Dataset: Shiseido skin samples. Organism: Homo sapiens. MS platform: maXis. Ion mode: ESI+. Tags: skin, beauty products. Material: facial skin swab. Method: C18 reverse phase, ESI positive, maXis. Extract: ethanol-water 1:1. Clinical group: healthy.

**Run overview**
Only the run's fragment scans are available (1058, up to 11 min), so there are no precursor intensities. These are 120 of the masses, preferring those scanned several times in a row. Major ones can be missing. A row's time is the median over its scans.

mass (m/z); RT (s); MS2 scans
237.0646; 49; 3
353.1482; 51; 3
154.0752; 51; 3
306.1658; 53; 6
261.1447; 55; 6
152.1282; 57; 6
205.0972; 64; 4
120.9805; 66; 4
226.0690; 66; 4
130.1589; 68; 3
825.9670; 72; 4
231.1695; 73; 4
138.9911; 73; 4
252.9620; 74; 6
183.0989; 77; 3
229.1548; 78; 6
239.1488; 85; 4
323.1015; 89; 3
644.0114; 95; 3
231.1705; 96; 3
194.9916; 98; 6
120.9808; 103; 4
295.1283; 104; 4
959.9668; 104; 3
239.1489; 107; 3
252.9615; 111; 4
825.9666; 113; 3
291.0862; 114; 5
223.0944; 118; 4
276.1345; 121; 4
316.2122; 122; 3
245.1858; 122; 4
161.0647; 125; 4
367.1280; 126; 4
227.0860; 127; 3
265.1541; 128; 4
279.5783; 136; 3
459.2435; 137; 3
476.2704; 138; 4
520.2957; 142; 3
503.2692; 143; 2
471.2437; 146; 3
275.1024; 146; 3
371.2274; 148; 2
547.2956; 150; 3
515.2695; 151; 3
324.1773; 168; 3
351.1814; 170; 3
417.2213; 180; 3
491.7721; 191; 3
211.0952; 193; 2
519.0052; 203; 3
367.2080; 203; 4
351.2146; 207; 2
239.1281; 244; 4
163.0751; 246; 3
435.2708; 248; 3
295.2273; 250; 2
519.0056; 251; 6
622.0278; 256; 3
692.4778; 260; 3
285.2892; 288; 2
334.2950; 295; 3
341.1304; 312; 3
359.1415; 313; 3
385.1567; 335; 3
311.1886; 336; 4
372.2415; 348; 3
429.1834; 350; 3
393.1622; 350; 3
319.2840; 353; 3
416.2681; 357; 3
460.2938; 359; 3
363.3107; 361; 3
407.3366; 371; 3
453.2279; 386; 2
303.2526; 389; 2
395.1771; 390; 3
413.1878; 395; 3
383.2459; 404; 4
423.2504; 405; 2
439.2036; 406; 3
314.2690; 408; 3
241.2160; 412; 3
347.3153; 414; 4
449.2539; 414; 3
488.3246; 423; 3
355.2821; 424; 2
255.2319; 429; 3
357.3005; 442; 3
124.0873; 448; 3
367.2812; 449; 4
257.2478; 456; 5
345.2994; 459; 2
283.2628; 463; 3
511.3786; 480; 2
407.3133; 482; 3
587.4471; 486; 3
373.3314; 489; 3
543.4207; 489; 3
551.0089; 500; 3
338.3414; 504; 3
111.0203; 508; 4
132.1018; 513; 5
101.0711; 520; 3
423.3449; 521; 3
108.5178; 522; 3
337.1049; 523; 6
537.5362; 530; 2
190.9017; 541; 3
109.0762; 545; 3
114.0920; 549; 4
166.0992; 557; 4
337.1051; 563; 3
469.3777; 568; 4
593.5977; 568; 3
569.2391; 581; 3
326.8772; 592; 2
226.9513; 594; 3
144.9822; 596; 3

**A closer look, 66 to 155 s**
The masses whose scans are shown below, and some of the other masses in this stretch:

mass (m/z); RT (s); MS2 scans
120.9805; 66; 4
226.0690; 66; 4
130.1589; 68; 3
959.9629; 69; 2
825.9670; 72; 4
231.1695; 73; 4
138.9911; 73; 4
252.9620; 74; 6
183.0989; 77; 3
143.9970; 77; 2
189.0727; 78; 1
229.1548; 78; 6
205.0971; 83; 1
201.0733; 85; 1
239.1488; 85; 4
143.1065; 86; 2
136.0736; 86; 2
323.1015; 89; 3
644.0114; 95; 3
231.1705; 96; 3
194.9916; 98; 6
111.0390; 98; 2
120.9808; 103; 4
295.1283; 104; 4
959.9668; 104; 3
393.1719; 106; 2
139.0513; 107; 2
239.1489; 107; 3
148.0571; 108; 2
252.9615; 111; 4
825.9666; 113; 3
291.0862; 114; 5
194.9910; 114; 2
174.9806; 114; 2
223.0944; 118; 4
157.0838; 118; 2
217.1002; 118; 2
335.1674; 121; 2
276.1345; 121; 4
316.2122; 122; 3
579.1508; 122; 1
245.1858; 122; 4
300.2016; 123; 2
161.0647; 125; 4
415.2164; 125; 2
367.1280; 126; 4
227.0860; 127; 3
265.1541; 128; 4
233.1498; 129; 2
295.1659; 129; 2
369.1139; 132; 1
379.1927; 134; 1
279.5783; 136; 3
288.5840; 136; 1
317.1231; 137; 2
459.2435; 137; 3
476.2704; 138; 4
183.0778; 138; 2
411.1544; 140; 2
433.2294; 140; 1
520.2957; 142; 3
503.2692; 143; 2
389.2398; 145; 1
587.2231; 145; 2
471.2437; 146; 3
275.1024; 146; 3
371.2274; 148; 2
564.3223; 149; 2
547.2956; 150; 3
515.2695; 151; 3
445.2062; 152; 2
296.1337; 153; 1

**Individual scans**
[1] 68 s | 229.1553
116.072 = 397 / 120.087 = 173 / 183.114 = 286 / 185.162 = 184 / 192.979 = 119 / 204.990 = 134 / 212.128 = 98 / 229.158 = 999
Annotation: Precursor loses NH3 to 212.128, C2H6O to 183.114. Fragments with one fitting formula: 116.072 C5H10NO2+.

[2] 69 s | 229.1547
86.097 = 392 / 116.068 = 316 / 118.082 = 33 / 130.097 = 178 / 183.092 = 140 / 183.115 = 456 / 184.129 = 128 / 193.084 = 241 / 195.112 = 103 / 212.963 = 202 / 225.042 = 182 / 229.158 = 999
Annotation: The ion is C11H21N2O3+. This scan alone may not settle the call.

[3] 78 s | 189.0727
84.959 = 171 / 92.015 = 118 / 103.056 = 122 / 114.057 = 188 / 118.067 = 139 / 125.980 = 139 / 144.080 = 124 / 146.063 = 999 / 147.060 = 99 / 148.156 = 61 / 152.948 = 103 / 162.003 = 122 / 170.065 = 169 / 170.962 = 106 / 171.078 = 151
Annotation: Fragments with one fitting formula: 114.057 C5H8NO2+.

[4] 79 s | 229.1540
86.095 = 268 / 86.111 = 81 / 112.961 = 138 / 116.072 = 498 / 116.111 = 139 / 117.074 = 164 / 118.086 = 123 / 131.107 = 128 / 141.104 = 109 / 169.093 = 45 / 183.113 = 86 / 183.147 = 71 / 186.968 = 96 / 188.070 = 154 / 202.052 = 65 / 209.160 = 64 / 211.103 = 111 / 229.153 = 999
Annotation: Precursor loses CH2O2 to 183.147, C2H6O to 183.113. Ion C11H21N2O3+, likely [M+H]+ of C11H20N2O3; structure open. Estimated probability 0.70. Class: Carboxylic acids and derivatives.
Possible structures for C11H20N2O3 [M+H]+ (probability):
- H-Ile-Pro-OH, CCC(C)C(N)C(=O)N1CCCC1C(=O)O 0.11
- Leucylproline, CC(C)CC(N)C(=O)N1CCCC1C(=O)O 0.05
- other 0.84

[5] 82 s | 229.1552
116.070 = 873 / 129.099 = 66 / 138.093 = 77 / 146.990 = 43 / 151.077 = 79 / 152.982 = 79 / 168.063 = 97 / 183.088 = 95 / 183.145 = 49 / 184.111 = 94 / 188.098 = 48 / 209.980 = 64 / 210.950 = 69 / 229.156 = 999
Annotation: Best ion formula, uncertain: C11H21N2O3+. Estimated probability 0.64.
Possible structures for C11H20N2O3 [M+H]+ (probability):
- H-Ile-Pro-OH, CCC(C)C(N)C(=O)N1CCCC1C(=O)O 0.13
- other 0.87

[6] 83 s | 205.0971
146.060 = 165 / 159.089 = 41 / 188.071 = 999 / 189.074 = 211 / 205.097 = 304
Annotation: Precursor loses NH3 to 188.071. [M+H]+ of C11H12N2O2, probably Tryptophan, NC(Cc1c[nH]c2ccccc12)C(=O)O. This scan alone may not settle the call. Estimated probability 0.72.
Possible structures for C11H12N2O2 [M+H]+ (probability):
- Tryptophan, NC(Cc1c[nH]c2ccccc12)C(=O)O 0.72
- other 0.28

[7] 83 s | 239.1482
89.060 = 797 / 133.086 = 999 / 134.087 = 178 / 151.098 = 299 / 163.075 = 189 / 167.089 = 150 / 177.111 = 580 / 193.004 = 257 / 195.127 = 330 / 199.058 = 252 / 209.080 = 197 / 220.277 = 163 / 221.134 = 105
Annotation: Fragments with one fitting formula: 89.060 C4H9O2+. Ranked ion formulas (unconfirmed): C10H23O6+, score 0.77. The first would be C10H22O6 as [M+H]+.

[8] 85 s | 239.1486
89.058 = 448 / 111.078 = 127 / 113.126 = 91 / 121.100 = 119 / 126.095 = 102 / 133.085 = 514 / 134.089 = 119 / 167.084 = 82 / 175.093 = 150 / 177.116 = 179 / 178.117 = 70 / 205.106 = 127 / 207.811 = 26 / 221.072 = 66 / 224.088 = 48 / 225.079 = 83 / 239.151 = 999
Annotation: [M+H]+ of C10H22O6, probably pentaethylene glycol, OCCOCCOCCOCCOCCO. Estimated probability 0.86. Class: Organooxygen compounds. This scan alone may not settle the call.
Possible structures for C10H22O6 [M+H]+ (probability):
- pentaethylene glycol, OCCOCCOCCOCCOCCO 0.86
- other 0.14

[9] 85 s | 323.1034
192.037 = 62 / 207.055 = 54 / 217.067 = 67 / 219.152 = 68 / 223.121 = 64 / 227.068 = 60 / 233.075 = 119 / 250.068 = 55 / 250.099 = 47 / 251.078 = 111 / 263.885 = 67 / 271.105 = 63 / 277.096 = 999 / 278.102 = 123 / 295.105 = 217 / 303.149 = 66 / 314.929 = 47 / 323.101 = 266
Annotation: Precursor loses CH2O2 to 277.096. Ion C18H15N2O4+, likely [M+H]+ of C18H14N2O4; structure open. This scan alone may not settle the call. Estimated probability 0.70.
Possible structures for C18H14N2O4 [M+H]+ (probability):
- CC(C(=O)O)N1C(=O)c2ccccc2N2C(=O)c3ccccc3C21 (in silico) 0.12
- other 0.88

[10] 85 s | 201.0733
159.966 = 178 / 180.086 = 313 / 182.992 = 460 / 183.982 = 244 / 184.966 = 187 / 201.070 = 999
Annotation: Reads as inorganic or metal-containing ion. This scan alone may not settle the call. Estimated probability 0.78.

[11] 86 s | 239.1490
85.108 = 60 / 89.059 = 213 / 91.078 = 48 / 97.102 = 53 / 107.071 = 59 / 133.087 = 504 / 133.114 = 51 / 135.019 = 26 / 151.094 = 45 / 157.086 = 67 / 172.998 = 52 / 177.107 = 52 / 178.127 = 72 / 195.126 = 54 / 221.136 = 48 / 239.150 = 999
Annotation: [M+H]+ of C10H22O6, probably pentaethylene glycol, OCCOCCOCCOCCOCCO. Estimated probability 0.86. Class: Organooxygen compounds. This scan alone may not settle the call.
Possible structures for C10H22O6 [M+H]+ (probability):
- pentaethylene glycol, OCCOCCOCCOCCOCCO 0.86
- other 0.14

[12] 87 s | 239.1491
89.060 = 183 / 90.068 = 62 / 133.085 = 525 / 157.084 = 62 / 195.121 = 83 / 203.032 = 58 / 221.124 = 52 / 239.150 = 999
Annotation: [M+H]+ of C10H22O6, probably pentaethylene glycol, OCCOCCOCCOCCOCCO. Estimated probability 0.88. Class: Organooxygen compounds.
Possible structures for C10H22O6 [M+H]+ (probability):
- pentaethylene glycol, OCCOCCOCCOCCOCCO 0.88
- other 0.12

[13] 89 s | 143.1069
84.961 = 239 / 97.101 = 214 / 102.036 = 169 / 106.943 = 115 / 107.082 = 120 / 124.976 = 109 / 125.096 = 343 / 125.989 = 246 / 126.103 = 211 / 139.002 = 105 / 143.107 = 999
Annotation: Precursor loses H2O to 125.096, CH2O2 to 97.101. Ion C8H15O2+, likely [M+H]+ of C8H14O2; structure open.

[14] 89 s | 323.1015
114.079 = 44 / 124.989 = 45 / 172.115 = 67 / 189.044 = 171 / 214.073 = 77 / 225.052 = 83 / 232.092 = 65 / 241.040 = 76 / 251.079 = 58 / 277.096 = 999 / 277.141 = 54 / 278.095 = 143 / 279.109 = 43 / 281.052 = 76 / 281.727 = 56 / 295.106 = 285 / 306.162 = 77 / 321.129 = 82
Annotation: Precursor loses CO to 295.106, CH2O2 to 277.096. Best ion formula, uncertain: C18H15N2O4+. This scan alone may not settle the call. Estimated probability 0.74.

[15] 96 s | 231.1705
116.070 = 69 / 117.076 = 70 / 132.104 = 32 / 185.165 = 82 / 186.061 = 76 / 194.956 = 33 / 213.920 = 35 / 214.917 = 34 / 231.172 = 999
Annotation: Precursor loses CH2O2 to 185.165. Ion C11H23N2O3+, likely [M+H]+ of C11H22N2O3; structure open.

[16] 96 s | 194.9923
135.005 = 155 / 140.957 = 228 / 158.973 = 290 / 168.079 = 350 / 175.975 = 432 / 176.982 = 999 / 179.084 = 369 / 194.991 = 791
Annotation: Precursor loses H2O to 176.982. The ion is C6H4NaO6+. This scan alone may not settle the call.

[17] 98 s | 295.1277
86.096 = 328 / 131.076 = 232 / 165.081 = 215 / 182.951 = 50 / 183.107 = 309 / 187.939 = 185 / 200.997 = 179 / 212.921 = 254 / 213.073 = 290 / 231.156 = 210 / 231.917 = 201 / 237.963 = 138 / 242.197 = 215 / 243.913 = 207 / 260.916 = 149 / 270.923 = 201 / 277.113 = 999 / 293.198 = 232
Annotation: Best ion formula, uncertain: C14H19N2O5+. This scan alone may not settle the call. Some main peaks are unassigned, so the spectrum may be mixed.

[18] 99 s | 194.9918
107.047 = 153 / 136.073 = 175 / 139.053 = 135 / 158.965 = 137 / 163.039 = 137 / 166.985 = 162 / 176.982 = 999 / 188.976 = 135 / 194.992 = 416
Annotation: Reads as inorganic or metal-containing ion. Estimated probability 0.80.

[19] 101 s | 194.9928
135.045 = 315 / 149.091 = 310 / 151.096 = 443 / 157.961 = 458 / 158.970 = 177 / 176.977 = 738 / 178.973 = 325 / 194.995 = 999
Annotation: Reads as inorganic or metal-containing ion. This scan alone may not settle the call. Estimated probability 0.70.

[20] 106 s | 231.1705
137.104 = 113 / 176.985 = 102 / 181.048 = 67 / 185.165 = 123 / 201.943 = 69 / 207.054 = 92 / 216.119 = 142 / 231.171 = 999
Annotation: Precursor loses CH2O2 to 185.165. Best ion formula, uncertain: C11H23N2O3+. This scan alone may not settle the call.

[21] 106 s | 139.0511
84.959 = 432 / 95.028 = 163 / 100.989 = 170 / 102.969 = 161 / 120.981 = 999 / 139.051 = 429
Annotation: Reads as inorganic or metal-containing ion. This scan alone may not settle the call. Estimated probability 0.78.

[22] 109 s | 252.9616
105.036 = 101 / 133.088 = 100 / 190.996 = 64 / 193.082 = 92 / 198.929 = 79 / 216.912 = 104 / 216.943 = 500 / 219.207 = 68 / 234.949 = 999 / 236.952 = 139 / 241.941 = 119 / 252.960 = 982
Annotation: Reads as inorganic or metal-containing ion. Estimated probability 0.80.

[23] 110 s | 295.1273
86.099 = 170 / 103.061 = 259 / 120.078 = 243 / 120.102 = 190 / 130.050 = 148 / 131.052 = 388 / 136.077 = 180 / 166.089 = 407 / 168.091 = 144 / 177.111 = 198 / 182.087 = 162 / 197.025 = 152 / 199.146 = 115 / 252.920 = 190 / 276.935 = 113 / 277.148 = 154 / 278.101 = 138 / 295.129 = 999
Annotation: Precursor loses NH3 to 278.101. Best ion formula, uncertain: C14H19N2O5+.

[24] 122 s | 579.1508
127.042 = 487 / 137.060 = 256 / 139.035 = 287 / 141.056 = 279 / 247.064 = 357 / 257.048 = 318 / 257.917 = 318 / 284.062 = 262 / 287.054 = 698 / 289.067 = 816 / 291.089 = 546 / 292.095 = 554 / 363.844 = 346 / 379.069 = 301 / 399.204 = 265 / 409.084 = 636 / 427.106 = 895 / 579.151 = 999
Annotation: Best ion formula, uncertain: C30H27O12+. Estimated probability 0.86. Class: Flavonoids.
Possible structures for C30H26O12 [M+H]+ (probability):
- Oc1ccc(C2Oc3c(c(O)cc(O)c3-c3c(O)cc(O)c4c3OC(c3ccc(O)c(O)c3)C(O)C4)CC2O)cc1O 0.08
- Oc1cc(O)c2c(c1)OC(c1ccc(Oc3c(O)cc(O)c4c3OC(c3ccc(O)c(O)c3)C(O)C4)c(O)c1)C(O)C2 0.08
- Oc1ccc(C2Oc3cc(O)c(-c4c(O)cc(O)c5c4OC(c4ccc(O)c(O)c4)C(O)C5)c(O)c3CC2O)cc1O 0.04
- other 0.80

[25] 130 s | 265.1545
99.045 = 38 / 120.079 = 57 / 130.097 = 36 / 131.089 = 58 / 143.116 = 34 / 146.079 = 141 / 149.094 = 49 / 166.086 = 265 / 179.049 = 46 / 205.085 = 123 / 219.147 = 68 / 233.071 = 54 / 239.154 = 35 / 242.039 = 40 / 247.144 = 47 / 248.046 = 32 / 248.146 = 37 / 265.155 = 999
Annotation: Precursor loses H2O to 247.144, CH2O2 to 219.147. Fragments with one fitting formula: 146.079 C6H12NO3+. Ranked ion formulas (unconfirmed): C14H21N2O3+, score 0.89. The first would be C14H20N2O3 as [M+H]+.

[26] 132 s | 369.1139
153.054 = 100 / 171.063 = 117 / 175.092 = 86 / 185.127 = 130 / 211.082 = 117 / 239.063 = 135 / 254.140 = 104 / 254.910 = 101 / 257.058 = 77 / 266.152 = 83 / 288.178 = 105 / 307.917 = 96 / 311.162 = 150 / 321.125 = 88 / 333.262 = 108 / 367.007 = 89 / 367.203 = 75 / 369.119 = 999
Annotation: Best ion formula, uncertain: C15H22NaO9+. This ion alone may not settle the call.

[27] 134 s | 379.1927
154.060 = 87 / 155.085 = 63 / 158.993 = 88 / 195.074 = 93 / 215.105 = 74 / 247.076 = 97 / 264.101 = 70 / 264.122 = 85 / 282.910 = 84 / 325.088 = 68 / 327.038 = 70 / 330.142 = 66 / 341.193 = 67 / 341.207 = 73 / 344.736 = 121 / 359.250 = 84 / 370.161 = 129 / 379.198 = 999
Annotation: Best ion formula, uncertain: C15H32NaO9+. This ion alone may not settle the call.

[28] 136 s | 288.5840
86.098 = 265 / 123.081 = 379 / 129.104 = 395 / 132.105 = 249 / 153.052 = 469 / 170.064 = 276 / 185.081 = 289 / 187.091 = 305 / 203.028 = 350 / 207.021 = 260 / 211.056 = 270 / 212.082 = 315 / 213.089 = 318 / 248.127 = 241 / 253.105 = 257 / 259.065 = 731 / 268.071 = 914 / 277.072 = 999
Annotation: Fragments with one fitting formula: 86.098 C5H12N+.

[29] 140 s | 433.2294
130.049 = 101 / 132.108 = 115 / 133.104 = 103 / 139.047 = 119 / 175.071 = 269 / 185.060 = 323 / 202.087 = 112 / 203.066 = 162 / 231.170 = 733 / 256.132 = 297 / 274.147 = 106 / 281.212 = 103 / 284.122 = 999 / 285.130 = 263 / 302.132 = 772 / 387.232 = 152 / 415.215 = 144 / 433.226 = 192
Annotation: Ion C18H33N4O8+, likely [M+H]+ of C18H32N4O8; structure open. This scan alone may not settle the call. Estimated probability 0.92.

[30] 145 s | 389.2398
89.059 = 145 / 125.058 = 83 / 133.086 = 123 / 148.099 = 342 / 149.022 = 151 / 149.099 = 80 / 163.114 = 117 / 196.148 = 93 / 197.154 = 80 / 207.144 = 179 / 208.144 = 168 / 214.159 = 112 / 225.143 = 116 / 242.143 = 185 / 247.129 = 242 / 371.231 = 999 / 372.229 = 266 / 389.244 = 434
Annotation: Precursor loses H2O to 371.231. Fragments with one fitting formula: 89.059 C4H9O2+. Ranked ion formulas (unconfirmed): C17H33N4O6+, score 0.36.

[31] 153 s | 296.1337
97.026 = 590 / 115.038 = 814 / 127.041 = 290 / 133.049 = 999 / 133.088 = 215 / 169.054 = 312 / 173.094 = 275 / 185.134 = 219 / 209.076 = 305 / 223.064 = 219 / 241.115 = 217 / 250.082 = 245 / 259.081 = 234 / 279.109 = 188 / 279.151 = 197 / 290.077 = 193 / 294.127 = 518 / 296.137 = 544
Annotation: Precursor loses NH3 to 279.109.

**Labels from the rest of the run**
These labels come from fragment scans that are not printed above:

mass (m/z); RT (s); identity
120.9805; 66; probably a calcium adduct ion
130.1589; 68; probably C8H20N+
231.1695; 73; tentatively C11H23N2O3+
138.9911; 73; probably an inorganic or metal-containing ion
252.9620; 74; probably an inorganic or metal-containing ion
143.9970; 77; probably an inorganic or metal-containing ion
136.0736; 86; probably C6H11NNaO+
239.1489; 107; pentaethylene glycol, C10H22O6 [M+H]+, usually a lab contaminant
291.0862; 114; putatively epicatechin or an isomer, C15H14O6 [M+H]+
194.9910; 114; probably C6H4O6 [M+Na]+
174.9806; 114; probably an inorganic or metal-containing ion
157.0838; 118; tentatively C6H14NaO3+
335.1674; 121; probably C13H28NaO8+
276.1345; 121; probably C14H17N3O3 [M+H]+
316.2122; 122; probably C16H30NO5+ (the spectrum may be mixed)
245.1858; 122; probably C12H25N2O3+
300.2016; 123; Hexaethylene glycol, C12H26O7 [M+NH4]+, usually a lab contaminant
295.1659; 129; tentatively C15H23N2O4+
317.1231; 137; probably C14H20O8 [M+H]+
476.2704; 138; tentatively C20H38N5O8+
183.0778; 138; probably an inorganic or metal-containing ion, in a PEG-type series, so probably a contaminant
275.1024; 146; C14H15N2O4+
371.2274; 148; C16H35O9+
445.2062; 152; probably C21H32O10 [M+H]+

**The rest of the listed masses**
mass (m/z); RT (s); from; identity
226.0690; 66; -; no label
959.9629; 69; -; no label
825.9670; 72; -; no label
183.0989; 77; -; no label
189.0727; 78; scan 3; no label
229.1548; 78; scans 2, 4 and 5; probably C11H20N2O3 [M+H]+
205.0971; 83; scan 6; likely Tryptophan, C11H12N2O2 [M+H]+
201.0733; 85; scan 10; probably an inorganic or metal-containing ion
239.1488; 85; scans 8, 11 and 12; likely pentaethylene glycol, C10H22O6 [M+H]+, usually a lab contaminant
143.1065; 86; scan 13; probably C8H14O2 [M+H]+
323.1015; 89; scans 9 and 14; probably C18H14N2O4 [M+H]+
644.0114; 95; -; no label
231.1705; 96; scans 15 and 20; probably C11H22N2O3 [M+H]+
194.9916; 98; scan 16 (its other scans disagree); probably C6H4NaO6+
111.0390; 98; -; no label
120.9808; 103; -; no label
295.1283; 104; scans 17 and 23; tentatively C14H19N2O5+ (the spectrum may be mixed)
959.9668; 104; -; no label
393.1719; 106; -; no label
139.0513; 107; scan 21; probably an inorganic or metal-containing ion, in a PEG-type series, so probably a contaminant
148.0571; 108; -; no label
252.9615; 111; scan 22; probably an inorganic or metal-containing ion
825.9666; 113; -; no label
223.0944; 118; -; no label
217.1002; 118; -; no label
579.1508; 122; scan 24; tentatively C30H27O12+
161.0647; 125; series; likely a PEG-type polymer or detergent, one of a series with steps of C2H4O
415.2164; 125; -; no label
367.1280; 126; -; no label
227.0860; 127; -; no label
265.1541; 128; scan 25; no label
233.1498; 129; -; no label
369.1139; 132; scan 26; tentatively C15H22NaO9+
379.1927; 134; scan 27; tentatively C15H32NaO9+
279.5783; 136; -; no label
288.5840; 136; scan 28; no label
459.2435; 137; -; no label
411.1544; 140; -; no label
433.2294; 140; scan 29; probably C18H32N4O8 [M+H]+
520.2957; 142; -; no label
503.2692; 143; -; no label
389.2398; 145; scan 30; no label
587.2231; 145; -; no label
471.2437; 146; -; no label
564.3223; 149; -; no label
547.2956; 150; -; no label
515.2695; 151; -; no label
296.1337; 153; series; likely a PEG-type polymer or detergent, one of a series with steps of C2H4O